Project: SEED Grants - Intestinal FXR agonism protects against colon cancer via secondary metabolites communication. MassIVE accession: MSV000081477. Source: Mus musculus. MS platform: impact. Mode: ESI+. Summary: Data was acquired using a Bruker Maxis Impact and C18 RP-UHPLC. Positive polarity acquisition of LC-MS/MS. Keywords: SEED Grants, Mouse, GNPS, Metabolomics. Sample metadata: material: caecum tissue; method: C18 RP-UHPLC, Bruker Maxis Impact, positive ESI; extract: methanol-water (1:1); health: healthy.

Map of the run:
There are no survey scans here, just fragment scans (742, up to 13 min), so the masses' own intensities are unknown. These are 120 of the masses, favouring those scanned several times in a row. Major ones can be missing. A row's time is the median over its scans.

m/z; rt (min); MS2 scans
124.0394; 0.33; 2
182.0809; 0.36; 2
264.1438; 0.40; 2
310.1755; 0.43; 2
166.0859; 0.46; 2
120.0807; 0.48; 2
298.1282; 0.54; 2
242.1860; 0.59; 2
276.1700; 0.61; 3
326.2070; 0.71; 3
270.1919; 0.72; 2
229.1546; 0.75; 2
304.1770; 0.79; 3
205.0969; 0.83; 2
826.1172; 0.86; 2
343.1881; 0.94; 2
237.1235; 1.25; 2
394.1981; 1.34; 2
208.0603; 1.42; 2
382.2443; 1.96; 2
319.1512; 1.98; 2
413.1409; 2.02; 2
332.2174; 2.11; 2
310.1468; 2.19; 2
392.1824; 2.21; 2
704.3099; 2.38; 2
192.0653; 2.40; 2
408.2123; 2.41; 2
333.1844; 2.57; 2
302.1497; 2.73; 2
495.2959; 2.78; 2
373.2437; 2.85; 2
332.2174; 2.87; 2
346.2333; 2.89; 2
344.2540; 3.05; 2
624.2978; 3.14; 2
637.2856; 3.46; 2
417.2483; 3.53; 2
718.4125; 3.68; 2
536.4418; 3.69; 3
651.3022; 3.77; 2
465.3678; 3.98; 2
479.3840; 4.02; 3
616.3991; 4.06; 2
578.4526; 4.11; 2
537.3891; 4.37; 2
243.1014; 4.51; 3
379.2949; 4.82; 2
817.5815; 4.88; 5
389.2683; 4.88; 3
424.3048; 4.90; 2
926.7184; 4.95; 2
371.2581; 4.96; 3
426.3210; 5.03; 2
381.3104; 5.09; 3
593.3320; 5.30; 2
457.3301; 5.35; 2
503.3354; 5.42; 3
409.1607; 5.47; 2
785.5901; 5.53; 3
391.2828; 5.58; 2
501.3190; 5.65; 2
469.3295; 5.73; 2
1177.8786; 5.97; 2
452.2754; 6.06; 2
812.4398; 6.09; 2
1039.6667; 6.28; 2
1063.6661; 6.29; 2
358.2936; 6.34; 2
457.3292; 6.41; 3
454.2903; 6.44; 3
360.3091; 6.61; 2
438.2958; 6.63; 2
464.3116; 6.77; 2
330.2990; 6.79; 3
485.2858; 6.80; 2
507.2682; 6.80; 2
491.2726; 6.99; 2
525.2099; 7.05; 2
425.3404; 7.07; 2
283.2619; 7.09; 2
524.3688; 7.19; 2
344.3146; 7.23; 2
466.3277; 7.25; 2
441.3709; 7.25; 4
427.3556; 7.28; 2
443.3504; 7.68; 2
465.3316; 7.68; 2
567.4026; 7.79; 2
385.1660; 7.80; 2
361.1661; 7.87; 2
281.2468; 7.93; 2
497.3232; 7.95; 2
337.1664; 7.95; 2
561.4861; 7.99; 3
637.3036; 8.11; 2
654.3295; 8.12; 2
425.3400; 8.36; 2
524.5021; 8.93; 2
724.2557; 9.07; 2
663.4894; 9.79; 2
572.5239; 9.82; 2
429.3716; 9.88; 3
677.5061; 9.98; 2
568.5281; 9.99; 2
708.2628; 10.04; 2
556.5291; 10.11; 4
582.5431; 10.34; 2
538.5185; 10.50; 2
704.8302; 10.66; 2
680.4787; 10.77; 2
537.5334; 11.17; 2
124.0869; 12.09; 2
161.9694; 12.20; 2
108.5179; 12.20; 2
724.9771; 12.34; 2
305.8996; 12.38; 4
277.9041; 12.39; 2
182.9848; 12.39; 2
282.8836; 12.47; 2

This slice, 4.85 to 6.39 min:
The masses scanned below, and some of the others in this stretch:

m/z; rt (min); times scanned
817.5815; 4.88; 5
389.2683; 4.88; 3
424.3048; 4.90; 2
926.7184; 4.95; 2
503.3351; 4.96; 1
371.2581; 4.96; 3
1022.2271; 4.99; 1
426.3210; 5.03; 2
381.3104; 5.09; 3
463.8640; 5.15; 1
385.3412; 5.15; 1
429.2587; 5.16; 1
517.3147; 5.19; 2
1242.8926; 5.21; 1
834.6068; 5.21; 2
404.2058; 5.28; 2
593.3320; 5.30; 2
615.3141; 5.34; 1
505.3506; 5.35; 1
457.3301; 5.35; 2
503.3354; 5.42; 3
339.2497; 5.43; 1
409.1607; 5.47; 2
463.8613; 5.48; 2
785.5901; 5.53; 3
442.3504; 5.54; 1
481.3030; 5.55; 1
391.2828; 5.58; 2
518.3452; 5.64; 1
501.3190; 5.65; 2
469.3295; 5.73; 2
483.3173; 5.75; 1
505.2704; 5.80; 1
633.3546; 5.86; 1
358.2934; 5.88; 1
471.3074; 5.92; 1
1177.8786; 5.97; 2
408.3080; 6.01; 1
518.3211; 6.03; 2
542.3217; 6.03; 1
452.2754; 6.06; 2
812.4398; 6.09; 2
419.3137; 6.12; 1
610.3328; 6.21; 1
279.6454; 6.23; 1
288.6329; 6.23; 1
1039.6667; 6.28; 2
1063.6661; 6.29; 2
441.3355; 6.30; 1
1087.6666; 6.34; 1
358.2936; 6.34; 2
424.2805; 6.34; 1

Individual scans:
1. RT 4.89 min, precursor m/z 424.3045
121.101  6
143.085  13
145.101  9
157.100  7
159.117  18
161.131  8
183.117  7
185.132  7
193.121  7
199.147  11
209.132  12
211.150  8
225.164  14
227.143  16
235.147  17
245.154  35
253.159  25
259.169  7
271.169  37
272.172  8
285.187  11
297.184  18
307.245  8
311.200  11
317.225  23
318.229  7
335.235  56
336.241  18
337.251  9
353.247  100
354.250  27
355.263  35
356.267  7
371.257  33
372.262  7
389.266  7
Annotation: Tentatively 7-Ketodeoxycholic acid, CC(CCC(=O)O)C1CCC2C3C(=O)CC4CC(O)CCC4(C)C3CC(O)C12C (C24H38O5, [M+NH4]+).
Ranked candidates for C24H38O5 [M+NH4]+:
- 7-Ketodeoxycholic acid, CC(CCC(=O)O)C1CCC2C3C(=O)CC4CC(O)CCC4(C)C3CC(O)C12C (0.65)
- something else (0.35)
Peak assignments:
- 121.101 C9H13+
- 143.085 C11H11+
- 145.101 C11H13+
- 157.100 C12H13+
- 159.117 C12H15+
- 161.131 C12H17+
- 183.117 C14H15+
- 185.132 C14H17+
- 193.121 C12H17O2+
- 199.147 C15H19+
- 209.132 C16H17+
- 225.164 C17H21+
- 227.143 C16H19O+
- 311.200 C21H27O2+
- 335.235 C24H31O+
- 353.247 C24H33O2+
- 371.257 C24H35O3+ (loss of 2 H2O + NH3)
- 389.266 C24H37O4+ (loss of H2O + NH3)

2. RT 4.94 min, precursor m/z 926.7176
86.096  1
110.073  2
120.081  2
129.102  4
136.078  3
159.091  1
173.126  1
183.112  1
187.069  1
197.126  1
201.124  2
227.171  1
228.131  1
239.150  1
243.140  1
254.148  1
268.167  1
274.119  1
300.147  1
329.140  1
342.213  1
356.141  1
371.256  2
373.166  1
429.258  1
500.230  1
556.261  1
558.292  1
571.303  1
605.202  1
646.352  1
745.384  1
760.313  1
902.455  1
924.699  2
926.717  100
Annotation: Small ions: 120.081 C8H10N+, 86.096 C5H12N+. No confident formula. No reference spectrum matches.

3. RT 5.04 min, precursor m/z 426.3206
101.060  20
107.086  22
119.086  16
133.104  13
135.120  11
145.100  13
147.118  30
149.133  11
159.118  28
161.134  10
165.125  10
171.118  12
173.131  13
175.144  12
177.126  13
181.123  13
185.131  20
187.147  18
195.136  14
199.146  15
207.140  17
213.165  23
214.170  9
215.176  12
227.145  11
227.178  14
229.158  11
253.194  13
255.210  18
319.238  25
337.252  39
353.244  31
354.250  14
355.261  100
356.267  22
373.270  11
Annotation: [M+NH4]+ of C24H40O5: Muricholic acid, CC(CCC(=O)O)C1CCC2C3C(O)C(O)C4CC(O)CCC4(C)C3CCC12C, or an isomer much like it. Class: Steroids and steroid derivatives.
Ranked candidates for C24H40O5 [M+NH4]+:
- Muricholic acid, CC(CCC(=O)O)C1CCC2C3C(O)C(O)C4CC(O)CCC4(C)C3CCC12C (0.48)
- 3a,4b,7a-trihydroxy-5b-cholanoic acid, CC(CCC(=O)O)C1CCC2C3C(O)CC4C(O)C(O)CCC4(C)C3CCC12C (0.06)
- 3beta,5alpha,6beta-Trihydroxycholan-24-oic Acid, CC(CCC(=O)O)C1CCC2C3CC(O)C4(O)CC(O)CCC4(C)C3CCC12C (0.05)
- 1beta,3alpha,7alpha-Trihydroxy-5beta-cholan-24-oic Acid, CC(CCC(=O)O)C1CCC2C3C(O)CC4CC(O)CC(O)C4(C)C3CCC12C (0.05)
- CC(CCC(=O)O)C1CCC2C3C(O)CC4CC(O)CCC4(C)C3C(O)CC12C (0.05)
- something else (0.31)
Peak assignments:
- 101.060 C5H9O2+
- 107.086 C8H11+
- 119.086 C9H11+
- 145.100 C11H13+
- 149.133 C11H17+
- 171.118 C13H15+
- 173.131 C13H17+
- 177.126 C12H17O+
- 181.123 C11H17O2+
- 185.131 C14H17+
- 187.147 C14H19+
- 195.136 C12H19O2+
- 213.165 C16H21+
- 227.178 C17H23+
- 229.158 C16H21O+
- 337.252 C24H33O+
- 355.261 C24H35O2+

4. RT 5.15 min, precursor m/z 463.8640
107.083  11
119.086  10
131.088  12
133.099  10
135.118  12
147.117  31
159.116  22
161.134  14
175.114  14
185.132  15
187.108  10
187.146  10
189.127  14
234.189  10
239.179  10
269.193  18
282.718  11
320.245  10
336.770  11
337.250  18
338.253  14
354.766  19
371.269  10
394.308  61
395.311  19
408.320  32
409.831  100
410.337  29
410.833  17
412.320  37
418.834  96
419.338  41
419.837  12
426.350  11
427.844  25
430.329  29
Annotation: Precursor loses 2 H2O to 427.844, 3 H2O to 409.831. Small ions: 159.116 C12H15+, 147.117 C11H15+, 119.086 C9H11+. No confident formula. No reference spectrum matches.

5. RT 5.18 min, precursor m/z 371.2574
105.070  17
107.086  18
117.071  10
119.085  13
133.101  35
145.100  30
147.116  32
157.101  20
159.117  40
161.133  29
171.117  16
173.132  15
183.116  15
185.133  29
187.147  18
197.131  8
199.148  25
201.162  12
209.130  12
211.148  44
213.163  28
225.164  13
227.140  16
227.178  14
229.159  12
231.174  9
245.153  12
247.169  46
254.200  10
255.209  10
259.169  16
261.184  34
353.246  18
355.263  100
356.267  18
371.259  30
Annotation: This mass peaks at the same time as that of scan 1, and the two masses fit one molecule, C24H38O5, as [M+NH4]+ there and [M+H-2H2O]+ here. So this ion is probably C24H35O3+.
Peak assignments:
- 105.070 C8H9+
- 107.086 C8H11+
- 117.071 C9H9+
- 119.085 C9H11+
- 133.101 C10H13+
- 145.100 C11H13+
- 147.116 C11H15+
- 157.101 C12H13+
- 159.117 C12H15+
- 161.133 C12H17+
- 171.117 C13H15+
- 173.132 C13H17+
- 183.116 C14H15+
- 185.133 C14H17+
- 187.147 C14H19+
- 197.131 C15H17+
- 199.148 C15H19+
- 201.162 C15H21+
- 209.130 C16H17+
- 211.148 C16H19+
- 213.163 C16H21+
- 225.164 C17H21+
- 227.178 C17H23+
- 229.159 C16H21O+
- 231.174 C16H23O+
- 245.153 C16H21O2+
- 247.169 C16H23O2+
- 259.169 C17H23O2+
- 261.184 C17H25O2+
- 353.246 C24H33O2+ (loss of H2O)
- 371.259 C24H35O3+ precursor

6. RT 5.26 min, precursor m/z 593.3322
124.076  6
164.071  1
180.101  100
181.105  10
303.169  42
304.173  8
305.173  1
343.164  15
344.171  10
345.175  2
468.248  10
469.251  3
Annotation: Tentatively Urobilinogen, CCC1=C(C)C(Cc2[nH]c(Cc3[nH]c(CC4NC(=O)C(C)=C4CC)c(C)c3CCC(=O)O)c(CCC(=O)O)c2C)NC1=O (C33H44N4O6, [M+H]+). Class: Tetrapyrroles and derivatives.
Ranked candidates for C33H44N4O6 [M+H]+:
- Urobilinogen, CCC1=C(C)C(Cc2[nH]c(Cc3[nH]c(CC4NC(=O)C(C)=C4CC)c(C)c3CCC(=O)O)c(CCC(=O)O)c2C)NC1=O (0.69)
- CCC1=C(C)C(Cc2[nH]c(Cc3[nH]c(CC4NC(=O)C(CC)=C4C)c(C)c3CCC(=O)O)c(CCC(=O)O)c2C)NC1=O (0.06)
- something else (0.25)
Peak assignments:
- 124.076 C7H10NO+
- 180.101 C10H14NO2+
- 303.169 C17H23N2O3+
- 343.164 C19H23N2O4+
- 468.248 C26H34N3O5+

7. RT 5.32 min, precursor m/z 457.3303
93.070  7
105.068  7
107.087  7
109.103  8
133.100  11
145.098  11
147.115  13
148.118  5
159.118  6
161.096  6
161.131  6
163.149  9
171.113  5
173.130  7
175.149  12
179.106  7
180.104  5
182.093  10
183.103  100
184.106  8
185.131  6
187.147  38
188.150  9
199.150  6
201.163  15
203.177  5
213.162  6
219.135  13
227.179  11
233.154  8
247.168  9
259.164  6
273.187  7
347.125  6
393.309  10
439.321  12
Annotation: The ion is C29H45O4+.

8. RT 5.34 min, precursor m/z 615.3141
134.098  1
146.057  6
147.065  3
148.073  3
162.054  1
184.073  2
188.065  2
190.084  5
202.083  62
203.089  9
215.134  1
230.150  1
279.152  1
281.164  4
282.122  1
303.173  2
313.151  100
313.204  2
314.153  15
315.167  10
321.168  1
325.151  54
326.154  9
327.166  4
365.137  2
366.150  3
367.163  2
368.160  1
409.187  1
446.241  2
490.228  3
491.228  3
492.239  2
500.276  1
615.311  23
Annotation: Elutes with scan 6, and together they fit one molecule, C33H44N4O6, as [M+H]+ there and [M+Na]+ here. Likely Urobilinogen, CCC1=C(C)C(Cc2[nH]c(Cc3[nH]c(CC4NC(=O)C(C)=C4CC)c(C)c3CCC(=O)O)c(CCC(=O)O)c2C)NC1=O (C33H44N4O6, [M+Na]+). Class: Tetrapyrroles and derivatives.
Ranked candidates for C33H44N4O6 [M+Na]+:
- Urobilinogen, CCC1=C(C)C(Cc2[nH]c(Cc3[nH]c(CC4NC(=O)C(C)=C4CC)c(C)c3CCC(=O)O)c(CCC(=O)O)c2C)NC1=O (0.72)
- CCC1=C(C)C(Cc2[nH]c(Cc3[nH]c(CC4NC(=O)C(CC)=C4C)c(C)c3CCC(=O)O)c(CCC(=O)O)c2C)NC1=O (0.08)
- something else (0.20)
Peak assignments:
- 146.057 C7H9NNaO+
- 190.084 C9H13NNaO2+
- 615.311 C33H44N4NaO6+ precursor

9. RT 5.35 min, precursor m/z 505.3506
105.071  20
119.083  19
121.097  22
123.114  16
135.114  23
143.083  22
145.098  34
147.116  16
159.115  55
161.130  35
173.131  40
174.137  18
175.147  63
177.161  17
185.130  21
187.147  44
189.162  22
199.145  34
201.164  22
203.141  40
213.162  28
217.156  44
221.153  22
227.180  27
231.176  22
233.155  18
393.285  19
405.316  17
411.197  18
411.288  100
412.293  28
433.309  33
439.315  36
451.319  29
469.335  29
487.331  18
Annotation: Ion C30H49O6+, likely [M+H]+ of C30H48O6; structure open.

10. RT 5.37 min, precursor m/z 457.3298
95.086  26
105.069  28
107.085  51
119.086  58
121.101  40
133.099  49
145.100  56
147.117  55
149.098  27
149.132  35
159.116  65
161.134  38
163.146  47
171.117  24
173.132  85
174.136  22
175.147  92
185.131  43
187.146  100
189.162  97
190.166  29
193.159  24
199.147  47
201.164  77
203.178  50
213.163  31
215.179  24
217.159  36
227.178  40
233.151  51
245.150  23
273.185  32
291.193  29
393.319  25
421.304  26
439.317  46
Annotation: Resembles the [M+H-H2O]+ spectrum of Maslinic acid (CC1(C)CCC2(C(=O)O)CCC3(C)C(=CCC4C5(C)CC(O)C(O)C(C)(C)C5CCC43C)C2C1, m/z 455.3520); the precursor differs by +O -CH2. That gives C29H45O4+. The link is tentative.
Peak assignments:
- 95.086 C7H11+
- 105.069 C8H9+
- 107.085 C8H11+
- 119.086 C9H11+
- 121.101 C9H13+
- 145.100 C11H13+
- 147.117 C11H15+
- 149.132 C11H17+
- 159.116 C12H15+
- 171.117 C13H15+
- 173.132 C13H17+
- 175.147 C13H19+
- 185.131 C14H17+
- 187.146 C14H19+
- 189.162 C14H21+
- 193.159 C13H21O+
- 199.147 C15H19+
- 201.164 C15H21+
- 203.178 C15H23+
- 213.163 C16H21+
- 215.179 C16H23+
- 217.159 C15H21O+
- 227.178 C17H23+
- 439.317 C29H43O3+ (loss of H2O)

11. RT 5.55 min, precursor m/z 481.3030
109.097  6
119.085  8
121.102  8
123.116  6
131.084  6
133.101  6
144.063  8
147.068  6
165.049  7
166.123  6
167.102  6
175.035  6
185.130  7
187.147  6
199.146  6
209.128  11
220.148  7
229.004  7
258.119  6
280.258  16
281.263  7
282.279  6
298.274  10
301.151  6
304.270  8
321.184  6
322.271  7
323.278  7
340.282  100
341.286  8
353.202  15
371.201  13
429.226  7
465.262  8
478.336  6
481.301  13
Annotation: Precursor loses C2H8NO4P to 340.282. Small ions: 166.123 C10H16NO+, 133.101 C10H13+, 121.102 C9H13+, 119.085 C9H11+. No confident formula. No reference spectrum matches.

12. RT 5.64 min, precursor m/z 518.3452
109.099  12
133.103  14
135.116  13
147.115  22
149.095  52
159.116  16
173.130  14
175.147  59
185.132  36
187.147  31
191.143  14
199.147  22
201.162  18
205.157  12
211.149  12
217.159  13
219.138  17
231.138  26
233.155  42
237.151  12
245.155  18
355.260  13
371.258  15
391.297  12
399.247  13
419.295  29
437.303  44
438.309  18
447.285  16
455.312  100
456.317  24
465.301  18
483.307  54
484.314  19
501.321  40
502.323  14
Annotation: Ion C30H48NO6+, likely [M+NH4]+ of C30H44O6; structure open.
Peak assignments:
- 135.116 C10H15+
- 147.115 C11H15+
- 149.095 C10H13O+
- 159.116 C12H15+
- 175.147 C13H19+
- 185.132 C14H17+
- 187.147 C14H19+
- 191.143 C13H19O+
- 199.147 C15H19+
- 201.162 C15H21+
- 205.157 C14H21O+
- 211.149 C16H19+
- 217.159 C15H21O+
- 219.138 C14H19O2+
- 231.138 C15H19O2+
- 233.155 C15H21O2+
- 245.155 C16H21O2+
- 355.260 C24H35O2+
- 371.258 C24H35O3+
- 391.297 C28H39O+
- 419.295 C29H39O2+
- 437.303 C29H41O3+
- 455.312 C29H43O4+ (loss of CH5NO2)
- 465.301 C30H41O4+ (loss of 2 H2O + NH3)
- 483.307 C30H43O5+ (loss of H2O + NH3)
- 501.321 C30H45O6+ (loss of NH3)

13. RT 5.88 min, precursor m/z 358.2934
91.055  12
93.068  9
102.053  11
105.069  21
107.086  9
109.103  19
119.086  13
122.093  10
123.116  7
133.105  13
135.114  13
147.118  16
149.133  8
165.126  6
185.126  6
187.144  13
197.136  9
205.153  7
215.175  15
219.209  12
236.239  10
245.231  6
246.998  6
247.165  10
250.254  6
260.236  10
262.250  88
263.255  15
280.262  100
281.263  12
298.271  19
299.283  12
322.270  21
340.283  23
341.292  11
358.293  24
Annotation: Precursor loses H2O to 340.283, C2H4O2 to 298.271. Small ions: 149.133 C11H17+, 119.086 C9H11+, 107.086 C8H11+, 105.069 C8H9+, 91.055 C7H7+. No confident formula. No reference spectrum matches.

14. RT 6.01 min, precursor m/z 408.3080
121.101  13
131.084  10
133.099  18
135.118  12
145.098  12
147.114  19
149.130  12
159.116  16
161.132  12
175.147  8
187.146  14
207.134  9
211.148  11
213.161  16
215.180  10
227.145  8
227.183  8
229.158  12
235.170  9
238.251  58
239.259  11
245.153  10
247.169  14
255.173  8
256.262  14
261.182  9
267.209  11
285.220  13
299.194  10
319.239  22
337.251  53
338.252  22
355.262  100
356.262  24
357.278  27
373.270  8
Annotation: The ion is C24H42NO4+. Class: Steroids and steroid derivatives.
Peak assignments:
- 121.101 C9H13+
- 131.084 C10H11+
- 159.116 C12H15+
- 161.132 C12H17+
- 175.147 C13H19+
- 187.146 C14H19+
- 211.148 C16H19+
- 215.180 C16H23+
- 235.170 C15H23O2+
- 238.251 C16H32N+
- 247.169 C16H23O2+
- 256.262 C16H34NO+
- 319.239 C24H31+
- 337.251 C24H33O+
- 355.262 C24H35O2+ (loss of 2 H2O + NH3)
- 373.270 C24H37O3+ (loss of H2O + NH3)

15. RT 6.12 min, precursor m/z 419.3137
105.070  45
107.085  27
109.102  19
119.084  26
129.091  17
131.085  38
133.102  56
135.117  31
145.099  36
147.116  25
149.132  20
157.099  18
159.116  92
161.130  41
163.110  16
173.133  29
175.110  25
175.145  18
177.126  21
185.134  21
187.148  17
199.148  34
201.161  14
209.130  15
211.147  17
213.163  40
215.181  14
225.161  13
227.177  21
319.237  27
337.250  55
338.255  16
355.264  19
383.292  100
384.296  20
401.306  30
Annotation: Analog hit: 3a,4b,7a-trihydroxy-5b-cholanoic acid | CC(CCC(=O)O)C1CCC2C3C(O)CC4C(O)C(O)CCC4(C)C3CCC12C | [M+H-H2O]+ | delta +28.0313 | +C2H4. Ion formula C26H43O4+. The link is tentative.
Peak assignments:
- 105.070 C8H9+
- 107.085 C8H11+
- 109.102 C8H13+
- 119.084 C9H11+
- 131.085 C10H11+
- 133.102 C10H13+
- 135.117 C10H15+
- 147.116 C11H15+
- 149.132 C11H17+
- 159.116 C12H15+
- 163.110 C11H15O+
- 173.133 C13H17+
- 177.126 C12H17O+
- 185.134 C14H17+
- 187.148 C14H19+
- 199.148 C15H19+
- 209.130 C16H17+
- 211.147 C16H19+
- 213.163 C16H21+
- 337.250 C24H33O+
- 355.264 C24H35O2+
- 383.292 C26H39O2+ (loss of 2 H2O)
- 401.306 C26H41O3+ (loss of H2O)

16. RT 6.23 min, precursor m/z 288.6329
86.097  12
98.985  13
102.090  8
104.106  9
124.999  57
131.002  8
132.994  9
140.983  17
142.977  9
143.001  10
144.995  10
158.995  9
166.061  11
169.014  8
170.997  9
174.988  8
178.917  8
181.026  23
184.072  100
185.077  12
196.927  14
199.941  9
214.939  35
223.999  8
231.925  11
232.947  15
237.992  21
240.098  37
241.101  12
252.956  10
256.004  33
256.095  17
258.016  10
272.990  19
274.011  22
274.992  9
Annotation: Small ions: 86.097 C5H12N+. No confident formula. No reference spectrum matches.

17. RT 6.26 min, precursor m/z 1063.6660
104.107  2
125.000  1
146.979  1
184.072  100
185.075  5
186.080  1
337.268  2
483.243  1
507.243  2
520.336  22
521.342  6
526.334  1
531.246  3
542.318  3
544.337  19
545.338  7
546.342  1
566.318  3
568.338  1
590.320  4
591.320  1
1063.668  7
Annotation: Ion formula probably C52H100N2NaO14P2+. The selected precursor is its M+2 isotope peak.

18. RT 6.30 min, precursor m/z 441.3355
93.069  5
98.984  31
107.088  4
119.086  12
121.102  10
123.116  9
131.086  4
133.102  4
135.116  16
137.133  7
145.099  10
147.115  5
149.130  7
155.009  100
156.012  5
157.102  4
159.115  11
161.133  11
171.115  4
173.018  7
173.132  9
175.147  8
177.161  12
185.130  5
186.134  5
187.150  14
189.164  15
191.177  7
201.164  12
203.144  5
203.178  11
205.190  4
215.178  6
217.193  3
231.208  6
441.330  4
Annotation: The ion is C29H45O3+. A better scan would help confirm this. Some main peaks are unassigned, so the spectrum may be mixed.

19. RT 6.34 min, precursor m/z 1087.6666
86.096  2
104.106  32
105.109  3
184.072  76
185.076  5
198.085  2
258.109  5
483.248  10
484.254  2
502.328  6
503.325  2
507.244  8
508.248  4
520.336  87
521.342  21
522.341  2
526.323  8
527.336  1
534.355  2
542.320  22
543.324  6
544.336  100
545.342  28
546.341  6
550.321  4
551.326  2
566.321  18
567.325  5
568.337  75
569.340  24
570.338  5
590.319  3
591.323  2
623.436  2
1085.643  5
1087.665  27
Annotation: The ion is C56H101N2O14P2+. Another ion of the same compound would help confirm this. Some main peaks are unassigned, so the spectrum may be mixed.

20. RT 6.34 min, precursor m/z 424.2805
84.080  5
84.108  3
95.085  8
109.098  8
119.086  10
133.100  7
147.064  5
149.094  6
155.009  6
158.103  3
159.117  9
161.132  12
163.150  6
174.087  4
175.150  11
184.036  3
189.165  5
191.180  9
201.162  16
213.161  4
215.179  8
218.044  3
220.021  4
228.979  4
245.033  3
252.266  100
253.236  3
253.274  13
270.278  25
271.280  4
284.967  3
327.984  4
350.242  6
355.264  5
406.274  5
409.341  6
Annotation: Ion formula probably C20H43NO6P+.
Peak assignments:
- 84.080 C5H10N+
- 95.085 C7H11+
- 119.086 C9H11+
- 133.100 C10H13+
- 155.009 C3H8O5P+
- 159.117 C12H15+
- 161.132 C12H17+
- 191.180 C14H23+
- 215.179 C16H23+
- 252.266 C17H34N+
- 270.278 C17H36NO+
- 350.242 C17H37NO4P+ (loss of C3H6O2)

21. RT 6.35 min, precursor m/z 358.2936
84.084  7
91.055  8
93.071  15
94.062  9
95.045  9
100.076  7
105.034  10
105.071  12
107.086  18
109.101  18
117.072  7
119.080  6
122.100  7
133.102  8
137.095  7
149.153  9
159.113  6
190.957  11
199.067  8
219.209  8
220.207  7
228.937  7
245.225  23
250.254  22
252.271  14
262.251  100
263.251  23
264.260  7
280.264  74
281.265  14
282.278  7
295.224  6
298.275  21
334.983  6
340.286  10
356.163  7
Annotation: The ion is C20H40NO4+.
Peak assignments:
- 91.055 C7H7+
- 93.071 C7H9+
- 100.076 C5H10NO+
- 105.034 C7H5O+
- 107.086 C8H11+
- 109.101 C8H13+
- 137.095 C9H13O+
- 245.225 C18H29+
- 250.254 C17H32N+
- 262.251 C18H32N+
- 280.264 C18H34NO+ (loss of C2H6O3)
- 282.278 C18H36NO+ (loss of C2H4O3)
- 295.224 C18H31O3+
- 298.275 C18H36NO2+ (loss of C2H4O2)
- 340.286 C20H38NO3+ (loss of H2O)

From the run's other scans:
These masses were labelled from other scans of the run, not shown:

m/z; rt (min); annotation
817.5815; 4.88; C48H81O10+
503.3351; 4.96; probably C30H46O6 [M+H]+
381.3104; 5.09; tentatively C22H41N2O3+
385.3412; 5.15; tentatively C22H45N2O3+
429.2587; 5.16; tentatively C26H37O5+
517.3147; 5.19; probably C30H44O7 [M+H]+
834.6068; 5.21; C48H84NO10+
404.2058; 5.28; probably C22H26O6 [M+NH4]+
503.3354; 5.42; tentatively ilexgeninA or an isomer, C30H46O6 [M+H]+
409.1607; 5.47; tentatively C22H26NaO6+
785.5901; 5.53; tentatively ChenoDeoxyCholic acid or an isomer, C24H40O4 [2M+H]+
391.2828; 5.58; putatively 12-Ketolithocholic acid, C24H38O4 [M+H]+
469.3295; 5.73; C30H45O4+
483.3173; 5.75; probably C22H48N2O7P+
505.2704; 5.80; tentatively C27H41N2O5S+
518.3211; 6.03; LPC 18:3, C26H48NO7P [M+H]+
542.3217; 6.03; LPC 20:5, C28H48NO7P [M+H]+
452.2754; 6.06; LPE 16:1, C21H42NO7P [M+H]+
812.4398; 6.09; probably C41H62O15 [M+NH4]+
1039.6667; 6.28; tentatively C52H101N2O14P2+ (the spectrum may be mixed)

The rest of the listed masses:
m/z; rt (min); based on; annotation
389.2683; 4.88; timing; probably [M+H-H2O]+ of the molecule that gives 424.3048 (tentatively 7-Ketodeoxycholic acid)
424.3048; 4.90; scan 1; tentatively 7-Ketodeoxycholic acid, C24H38O5 [M+NH4]+
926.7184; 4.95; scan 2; unknown
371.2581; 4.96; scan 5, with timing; probably [M+H-2H2O]+ of the molecule that gives 424.3048 (tentatively 7-Ketodeoxycholic acid)
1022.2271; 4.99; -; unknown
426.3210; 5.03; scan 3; Muricholic acid or an isomer, C24H40O5 [M+NH4]+
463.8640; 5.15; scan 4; unknown
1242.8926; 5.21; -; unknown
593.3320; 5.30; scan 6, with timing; probably [M+H]+ of the molecule that gives 615.3141 (likely Urobilinogen)
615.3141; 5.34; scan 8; likely Urobilinogen, C33H44N4O6 [M+Na]+
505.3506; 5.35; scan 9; probably C30H48O6 [M+H]+
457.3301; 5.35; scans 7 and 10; probably C29H45O4+
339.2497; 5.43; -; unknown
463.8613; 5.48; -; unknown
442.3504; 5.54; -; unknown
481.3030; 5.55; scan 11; unknown
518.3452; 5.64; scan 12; probably C30H44O6 [M+NH4]+
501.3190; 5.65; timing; probably [M+H]+ of the molecule that gives 518.3452 (C30H44O6)
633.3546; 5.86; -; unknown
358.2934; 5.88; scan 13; unknown
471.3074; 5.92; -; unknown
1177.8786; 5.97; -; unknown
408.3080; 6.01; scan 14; C24H42NO4+
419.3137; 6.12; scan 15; C26H43O4+
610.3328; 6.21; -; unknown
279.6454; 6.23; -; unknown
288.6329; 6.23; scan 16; unknown
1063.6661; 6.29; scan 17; perhaps an isotope peak of C52H100N2NaO14P2+
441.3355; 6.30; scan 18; probably C29H45O3+ (the spectrum may be mixed)
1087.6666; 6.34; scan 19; probably C56H101N2O14P2+ (the spectrum may be mixed)
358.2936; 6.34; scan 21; C20H40NO4+
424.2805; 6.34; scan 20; tentatively C20H43NO6P+

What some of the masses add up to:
- At 4.90 min, 3 masses probably come from one molecule, tentatively 7-Ketodeoxycholic acid (C24H38O5): 424.3048 [M+NH4]+, 389.2683 [M+H-H2O]+ and 371.2581 [M+H-2H2O]+.
- At 5.34 min, 2 masses probably come from one molecule, likely Urobilinogen (C33H44N4O6): 615.3141 [M+Na]+ and 593.3320 [M+H]+.
- At 5.64 min, 2 masses probably come from one molecule, C30H44O6: 518.3452 [M+NH4]+ and 501.3190 [M+H]+.